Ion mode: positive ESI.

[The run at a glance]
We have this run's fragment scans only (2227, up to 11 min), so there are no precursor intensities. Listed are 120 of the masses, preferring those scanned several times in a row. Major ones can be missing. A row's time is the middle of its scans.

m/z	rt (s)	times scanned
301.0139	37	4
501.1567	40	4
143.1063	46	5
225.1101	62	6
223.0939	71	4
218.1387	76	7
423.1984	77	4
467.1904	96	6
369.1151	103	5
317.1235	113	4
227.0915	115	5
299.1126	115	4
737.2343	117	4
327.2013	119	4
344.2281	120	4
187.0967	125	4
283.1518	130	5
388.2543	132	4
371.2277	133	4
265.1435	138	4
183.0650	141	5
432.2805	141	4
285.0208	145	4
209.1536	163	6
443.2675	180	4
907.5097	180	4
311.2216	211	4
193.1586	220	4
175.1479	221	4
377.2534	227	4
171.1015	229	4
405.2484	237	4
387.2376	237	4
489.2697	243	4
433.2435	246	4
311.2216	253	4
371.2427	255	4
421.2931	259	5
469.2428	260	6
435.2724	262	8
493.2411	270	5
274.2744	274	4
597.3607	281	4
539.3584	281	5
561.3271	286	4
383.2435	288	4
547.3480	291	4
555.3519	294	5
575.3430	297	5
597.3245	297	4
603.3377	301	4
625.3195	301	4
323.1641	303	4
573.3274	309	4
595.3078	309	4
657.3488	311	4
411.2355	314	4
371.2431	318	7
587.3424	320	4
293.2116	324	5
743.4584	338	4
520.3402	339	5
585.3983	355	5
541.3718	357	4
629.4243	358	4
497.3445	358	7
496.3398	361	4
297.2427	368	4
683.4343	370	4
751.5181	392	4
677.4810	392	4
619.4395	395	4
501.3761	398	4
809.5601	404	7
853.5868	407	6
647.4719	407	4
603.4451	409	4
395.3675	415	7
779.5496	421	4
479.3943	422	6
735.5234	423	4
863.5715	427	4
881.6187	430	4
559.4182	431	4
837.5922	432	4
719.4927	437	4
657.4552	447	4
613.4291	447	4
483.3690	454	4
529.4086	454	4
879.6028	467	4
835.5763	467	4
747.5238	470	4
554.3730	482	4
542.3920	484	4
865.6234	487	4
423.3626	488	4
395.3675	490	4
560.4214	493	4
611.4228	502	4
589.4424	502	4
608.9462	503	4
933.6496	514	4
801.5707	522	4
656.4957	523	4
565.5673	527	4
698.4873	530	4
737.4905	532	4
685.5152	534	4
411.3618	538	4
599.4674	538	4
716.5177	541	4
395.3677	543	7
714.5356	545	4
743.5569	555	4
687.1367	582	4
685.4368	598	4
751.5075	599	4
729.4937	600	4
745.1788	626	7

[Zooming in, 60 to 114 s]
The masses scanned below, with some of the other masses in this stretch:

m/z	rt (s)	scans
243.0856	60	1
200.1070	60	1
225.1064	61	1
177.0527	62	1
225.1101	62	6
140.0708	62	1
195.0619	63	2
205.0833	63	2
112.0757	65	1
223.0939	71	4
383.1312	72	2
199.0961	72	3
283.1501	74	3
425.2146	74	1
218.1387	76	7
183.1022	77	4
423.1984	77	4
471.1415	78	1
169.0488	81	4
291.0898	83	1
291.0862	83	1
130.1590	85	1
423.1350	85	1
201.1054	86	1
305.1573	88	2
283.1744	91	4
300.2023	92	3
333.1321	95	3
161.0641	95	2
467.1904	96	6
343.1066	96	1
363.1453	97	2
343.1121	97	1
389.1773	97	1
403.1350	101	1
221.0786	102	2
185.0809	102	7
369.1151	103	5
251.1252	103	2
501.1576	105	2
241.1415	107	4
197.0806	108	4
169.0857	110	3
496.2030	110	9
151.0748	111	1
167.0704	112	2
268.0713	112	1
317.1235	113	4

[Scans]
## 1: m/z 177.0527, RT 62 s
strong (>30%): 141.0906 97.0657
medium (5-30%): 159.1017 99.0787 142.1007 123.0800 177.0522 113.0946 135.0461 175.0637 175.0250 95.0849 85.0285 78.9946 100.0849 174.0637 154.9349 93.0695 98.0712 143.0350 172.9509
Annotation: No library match. No confident formula. Low-mass fragments fit 93.0695 C7H9+, 85.0285 C4H5O2+.

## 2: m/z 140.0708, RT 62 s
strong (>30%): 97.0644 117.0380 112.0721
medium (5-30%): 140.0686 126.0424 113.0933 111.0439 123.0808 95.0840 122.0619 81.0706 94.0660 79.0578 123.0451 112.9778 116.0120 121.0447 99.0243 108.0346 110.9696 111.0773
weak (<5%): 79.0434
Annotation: The ion is C7H10NO2+.

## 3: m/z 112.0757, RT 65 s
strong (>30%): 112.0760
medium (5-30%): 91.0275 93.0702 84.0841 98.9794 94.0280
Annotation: The ion is C6H10NO+.

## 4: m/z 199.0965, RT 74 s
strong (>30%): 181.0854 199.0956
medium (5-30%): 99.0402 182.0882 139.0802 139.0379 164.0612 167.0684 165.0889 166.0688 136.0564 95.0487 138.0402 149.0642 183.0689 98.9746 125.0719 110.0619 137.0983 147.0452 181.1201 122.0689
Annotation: The ion is C10H15O4+.
Assigned peaks: m/z 199.0956 C10H15O4+ (precursor) | m/z 181.0854 C10H13O3+ loss of H2O | m/z 139.0379 C7H7O3+ loss of C3H8O | m/z 95.0487 C6H7O+
Structure candidates for C10H14O4 [M+H]+, most likely first: Annularin B, CCCc1oc(=O)cc(OC)c1CO 9% | Annularin A, CCC(O)c1oc(=O)cc(OC)c1C 7% | 8-methyl-1,7-dioxaspiro[5.5]undecane-2,5-dione, CC1CCCC2(OC(=O)CCC2=O)O1 5% | none of these 79%

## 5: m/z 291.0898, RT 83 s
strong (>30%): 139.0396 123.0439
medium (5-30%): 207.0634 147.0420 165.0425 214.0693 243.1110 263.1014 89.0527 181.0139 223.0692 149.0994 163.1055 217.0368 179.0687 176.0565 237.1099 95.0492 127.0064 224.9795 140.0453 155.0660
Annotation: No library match. No confident formula. Low-mass fragments fit 123.0439 C7H7O2+, 95.0492 C6H7O+.

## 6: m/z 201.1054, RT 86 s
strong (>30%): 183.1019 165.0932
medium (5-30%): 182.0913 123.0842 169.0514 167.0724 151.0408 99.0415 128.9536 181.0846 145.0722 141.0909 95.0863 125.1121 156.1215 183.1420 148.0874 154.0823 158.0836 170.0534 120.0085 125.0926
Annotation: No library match. No confident formula.

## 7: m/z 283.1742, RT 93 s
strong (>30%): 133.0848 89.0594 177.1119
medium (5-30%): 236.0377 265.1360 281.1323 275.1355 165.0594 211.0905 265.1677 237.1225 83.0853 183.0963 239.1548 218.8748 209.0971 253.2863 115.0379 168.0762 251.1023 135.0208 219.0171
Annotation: [M+H]+ of C12H26O7; best candidate, uncertain: Hexaethylene glycol, OCCOCCOCCOCCOCCOCCO.
Assigned peaks: m/z 177.1119 C8H17O4+ | m/z 133.0848 C6H13O3+ | m/z 115.0379 C5H7O3+ | m/z 89.0594 C4H9O2+ | m/z 83.0853 C6H11+
Structure candidates for C12H26O7 [M+H]+, most likely first: Hexaethylene glycol, OCCOCCOCCOCCOCCOCCO 58% | none of these 42%

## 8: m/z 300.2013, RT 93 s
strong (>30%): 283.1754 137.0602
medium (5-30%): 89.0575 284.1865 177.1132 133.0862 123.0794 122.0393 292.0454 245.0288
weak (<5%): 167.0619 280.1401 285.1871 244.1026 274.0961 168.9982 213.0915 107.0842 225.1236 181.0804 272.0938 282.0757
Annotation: Tentative composition C12H30NO7+.
Assigned peaks: m/z 283.1754 C12H27O7+ loss of NH3 | m/z 137.0602 C8H9O2+ | m/z 133.0862 C6H13O3+ | m/z 123.0794 C8H11O+

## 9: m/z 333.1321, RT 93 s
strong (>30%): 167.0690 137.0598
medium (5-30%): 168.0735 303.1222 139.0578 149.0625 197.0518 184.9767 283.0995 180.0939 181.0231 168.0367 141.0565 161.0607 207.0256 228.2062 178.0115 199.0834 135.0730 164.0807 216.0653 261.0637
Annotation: Tentative composition C18H21O6+.
Assigned peaks: m/z 303.1222 C17H19O5+ loss of CH2O | m/z 167.0690 C9H11O3+ | m/z 137.0598 C8H9O2+

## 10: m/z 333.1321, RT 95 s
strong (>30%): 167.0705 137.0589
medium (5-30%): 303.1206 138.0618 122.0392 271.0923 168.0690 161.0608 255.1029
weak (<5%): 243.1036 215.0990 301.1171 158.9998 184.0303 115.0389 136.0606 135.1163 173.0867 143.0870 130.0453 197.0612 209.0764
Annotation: Tentative composition C18H21O6+. This scan alone may not settle the call.
Assigned peaks: m/z 167.0705 C9H11O3+ | m/z 137.0589 C8H9O2+ | m/z 115.0389 C5H7O3+

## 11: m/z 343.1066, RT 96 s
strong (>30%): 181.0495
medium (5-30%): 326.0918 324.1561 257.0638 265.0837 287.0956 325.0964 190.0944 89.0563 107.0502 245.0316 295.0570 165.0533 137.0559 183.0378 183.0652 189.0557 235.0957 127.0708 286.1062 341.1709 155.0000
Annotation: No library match. No confident formula. Precursor loses H2O to 325.0964.

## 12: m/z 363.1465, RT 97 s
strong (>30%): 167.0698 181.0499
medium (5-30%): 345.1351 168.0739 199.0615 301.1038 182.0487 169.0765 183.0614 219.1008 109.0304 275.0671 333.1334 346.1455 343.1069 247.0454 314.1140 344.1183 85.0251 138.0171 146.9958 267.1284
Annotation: Tentative composition C19H24ClN2O3+.
Assigned peaks: m/z 345.1351 C19H22ClN2O2+ loss of H2O | m/z 219.1008 C13H15O3+ | m/z 199.0615 C12H9NO2+• | m/z 167.0698 C9H11O3+ | m/z 146.9958 C4H4ClN2O2+
Structure candidates for C19H23ClN2O3 [M+H]+, most likely first: COc1cc(CN2CCN(c3cccc(Cl)c3)CC2)cc(O)c1OC (in silico) 11% | O=C(O)C1C2CCC(C2)C1C(=O)N1CCN(c2ccc(Cl)cc2)CC1 3% | COc1cc(CN2CCN(c3ccc(Cl)cc3)CC2)cc(OC)c1O 3% | none of these 83%

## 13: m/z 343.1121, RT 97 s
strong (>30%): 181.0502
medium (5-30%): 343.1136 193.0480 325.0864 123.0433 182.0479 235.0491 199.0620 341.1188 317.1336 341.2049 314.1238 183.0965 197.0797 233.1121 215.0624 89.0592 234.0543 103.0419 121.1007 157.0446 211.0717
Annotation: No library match. No confident formula. Low-mass fragments fit 121.1007 C9H13+, 89.0592 C4H9O2+.

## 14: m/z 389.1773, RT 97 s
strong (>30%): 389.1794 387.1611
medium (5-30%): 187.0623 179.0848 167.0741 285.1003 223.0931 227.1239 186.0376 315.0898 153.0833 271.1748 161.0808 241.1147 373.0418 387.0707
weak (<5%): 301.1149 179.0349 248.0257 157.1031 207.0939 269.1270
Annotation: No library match. No confident formula. Precursor loses C6H10O5 to 227.1239.

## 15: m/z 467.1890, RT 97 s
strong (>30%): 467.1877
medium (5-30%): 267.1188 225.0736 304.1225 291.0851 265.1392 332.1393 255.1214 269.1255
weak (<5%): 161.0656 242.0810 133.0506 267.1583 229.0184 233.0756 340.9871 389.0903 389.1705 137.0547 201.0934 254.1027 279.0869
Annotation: Tentative composition C21H32NaO10+. This ion alone may not settle the call.

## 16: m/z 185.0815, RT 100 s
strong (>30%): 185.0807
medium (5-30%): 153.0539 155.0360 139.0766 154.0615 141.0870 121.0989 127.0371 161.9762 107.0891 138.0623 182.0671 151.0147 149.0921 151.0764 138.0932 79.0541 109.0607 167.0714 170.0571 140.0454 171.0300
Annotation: The ion is C9H13O4+. This scan alone may not settle the call.

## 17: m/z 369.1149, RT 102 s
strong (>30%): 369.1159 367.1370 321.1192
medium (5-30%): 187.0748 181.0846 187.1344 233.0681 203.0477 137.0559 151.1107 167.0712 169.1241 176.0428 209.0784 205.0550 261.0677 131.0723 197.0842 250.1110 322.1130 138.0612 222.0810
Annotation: Tentative composition C15H22NaO9+. This scan alone may not settle the call.

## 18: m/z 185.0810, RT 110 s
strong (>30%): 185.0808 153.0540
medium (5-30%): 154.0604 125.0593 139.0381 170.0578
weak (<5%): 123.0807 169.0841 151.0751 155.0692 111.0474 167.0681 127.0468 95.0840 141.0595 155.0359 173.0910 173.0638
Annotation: Likely 3,4,5-Trimethoxyphenol, COc1cc(O)cc(OC)c1OC or a close isomer (C9H12O4, [M+H]+). This scan alone may not settle the call.
Assigned peaks: m/z 185.0808 C9H13O4+ (precursor) | m/z 170.0578 C8H10O4+• | m/z 155.0692 C8H11O3+ loss of CH2O | m/z 153.0540 C8H9O3+ loss of CH4O | m/z 139.0381 C7H7O3+ loss of C2H6O | m/z 125.0593 C7H9O2+ loss of C2H4O2 | m/z 123.0807 C8H11O+ loss of CH2O3
Structure candidates for C9H12O4 [M+H]+, most likely first: 3,4,5-Trimethoxyphenol, COc1cc(O)cc(OC)c1OC 21% | 2,4,5-trimethoxyphenol, COc1cc(OC)c(OC)cc1O 5% | 2,3,5-trimethoxyphenol, COc1cc(O)c(OC)c(OC)c1 4% | none of these 70%

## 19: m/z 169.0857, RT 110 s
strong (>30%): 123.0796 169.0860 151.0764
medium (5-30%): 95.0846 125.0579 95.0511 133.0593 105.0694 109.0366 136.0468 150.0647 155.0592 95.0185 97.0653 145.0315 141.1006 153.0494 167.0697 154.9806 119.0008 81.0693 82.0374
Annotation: C9H13O3+; most likely C9H12O3 as [M+H]+. No structure assigned.
Assigned peaks: m/z 169.0860 C9H13O3+ (precursor) | m/z 123.0796 C8H11O+ loss of CH2O2 | m/z 105.0694 C8H9+ loss of CH2O2 + H2O | m/z 97.0653 C6H9O+ loss of C3H4O2 | m/z 95.0846 C7H11+ loss of C2H2O3 | m/z 81.0693 C6H9+ loss of C3H4O3

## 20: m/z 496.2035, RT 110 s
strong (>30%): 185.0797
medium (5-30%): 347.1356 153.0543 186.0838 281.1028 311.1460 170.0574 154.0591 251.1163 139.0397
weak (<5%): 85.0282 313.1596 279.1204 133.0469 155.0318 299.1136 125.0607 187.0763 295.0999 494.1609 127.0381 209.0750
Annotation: C20H34NO13+; most likely C20H30O13 as [M+NH4]+. No structure assigned.
Assigned peaks: m/z 347.1356 C18H21NO6+• | m/z 185.0797 C9H13O4+ | m/z 153.0543 C8H9O3+ | m/z 85.0282 C4H5O2+

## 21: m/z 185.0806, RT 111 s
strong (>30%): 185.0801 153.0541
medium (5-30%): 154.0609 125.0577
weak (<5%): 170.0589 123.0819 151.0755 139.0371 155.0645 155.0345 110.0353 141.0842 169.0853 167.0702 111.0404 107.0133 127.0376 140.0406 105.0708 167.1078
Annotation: [M+H]+ of 3,4,5-Trimethoxyphenol (C9H12O4); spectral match. c1c(O)cc(OC)c(OC)c1OC.
Assigned peaks: m/z 185.0801 C9H13O4+ (precursor) | m/z 155.0345 C7H7O4+ loss of C2H6 | m/z 153.0541 C8H9O3+ loss of CH4O

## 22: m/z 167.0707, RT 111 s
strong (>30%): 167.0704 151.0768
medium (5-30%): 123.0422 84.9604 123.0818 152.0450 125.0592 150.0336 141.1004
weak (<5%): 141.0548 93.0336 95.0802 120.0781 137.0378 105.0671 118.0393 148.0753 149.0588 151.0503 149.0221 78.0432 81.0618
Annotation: Tentative composition C9H11O3+. This scan alone may not settle the call.

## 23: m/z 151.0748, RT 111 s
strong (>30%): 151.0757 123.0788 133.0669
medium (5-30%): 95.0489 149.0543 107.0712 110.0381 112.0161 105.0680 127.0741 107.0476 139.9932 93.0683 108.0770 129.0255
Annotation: Elutes with scan 19, and together they fit one molecule, C9H12O3, as [M+H]+ there and [M+H-H2O]+ here. So this ion is probably C9H11O2+.

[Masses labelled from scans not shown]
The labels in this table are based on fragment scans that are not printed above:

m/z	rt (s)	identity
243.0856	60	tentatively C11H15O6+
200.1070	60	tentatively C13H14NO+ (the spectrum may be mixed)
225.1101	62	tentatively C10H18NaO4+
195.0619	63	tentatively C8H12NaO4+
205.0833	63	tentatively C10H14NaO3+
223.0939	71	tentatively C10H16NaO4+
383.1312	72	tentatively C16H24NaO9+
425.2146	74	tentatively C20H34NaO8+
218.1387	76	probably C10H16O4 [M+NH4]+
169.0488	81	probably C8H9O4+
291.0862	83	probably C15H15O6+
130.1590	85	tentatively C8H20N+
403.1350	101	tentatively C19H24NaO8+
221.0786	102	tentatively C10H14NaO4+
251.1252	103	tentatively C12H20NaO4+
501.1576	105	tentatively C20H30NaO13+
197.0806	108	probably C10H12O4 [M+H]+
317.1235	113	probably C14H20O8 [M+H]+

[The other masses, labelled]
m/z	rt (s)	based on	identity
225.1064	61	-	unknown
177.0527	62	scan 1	unknown
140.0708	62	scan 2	probably C7H10NO2+
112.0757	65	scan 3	probably C6H10NO+
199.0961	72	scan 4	C10H15O4+
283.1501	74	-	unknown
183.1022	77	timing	probably [M+H-H2O]+ of the molecule that gives 218.1387 (C10H16O4)
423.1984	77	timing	probably [2M+Na]+ of the molecule that gives 218.1387 (C10H16O4)
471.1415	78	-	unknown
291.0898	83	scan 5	unknown
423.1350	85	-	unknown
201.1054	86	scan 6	unknown
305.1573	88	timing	probably [M+Na]+ of the molecule that gives 283.1744 (tentatively Hexaethylene glycol), usually a lab contaminant
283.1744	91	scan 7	tentatively Hexaethylene glycol, C12H26O7 [M+H]+, usually a lab contaminant
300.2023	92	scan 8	tentatively C12H30NO7+
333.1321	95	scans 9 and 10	tentatively C18H21O6+
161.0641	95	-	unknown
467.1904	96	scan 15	tentatively C21H32NaO10+
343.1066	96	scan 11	unknown
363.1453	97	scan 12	tentatively C19H24ClN2O3+
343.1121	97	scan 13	unknown
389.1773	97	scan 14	unknown
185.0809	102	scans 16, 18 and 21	likely 3,4,5-Trimethoxyphenol or an isomer, C9H12O4 [M+H]+
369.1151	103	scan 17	tentatively C15H22NaO9+
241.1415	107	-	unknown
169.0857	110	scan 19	probably C9H12O3 [M+H]+
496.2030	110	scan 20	probably C20H30O13 [M+NH4]+
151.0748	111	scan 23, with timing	probably [M+H-H2O]+ of the molecule that gives 169.0857 (C9H12O3)
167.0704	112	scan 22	tentatively C9H11O3+
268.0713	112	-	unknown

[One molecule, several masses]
- At 76 s, 3 masses probably come from one molecule, C10H16O4: 218.1387 [M+NH4]+, 183.1022 [M+H-H2O]+ and 423.1984 [2M+Na]+.
- At 91 s, 2 masses probably come from one molecule, tentatively Hexaethylene glycol (C12H26O7), usually a lab contaminant: 283.1744 [M+H]+ and 305.1573 [M+Na]+.
- At 110 s, 2 masses probably come from one molecule, C9H12O3: 169.0857 [M+H]+ and 151.0748 [M+H-H2O]+.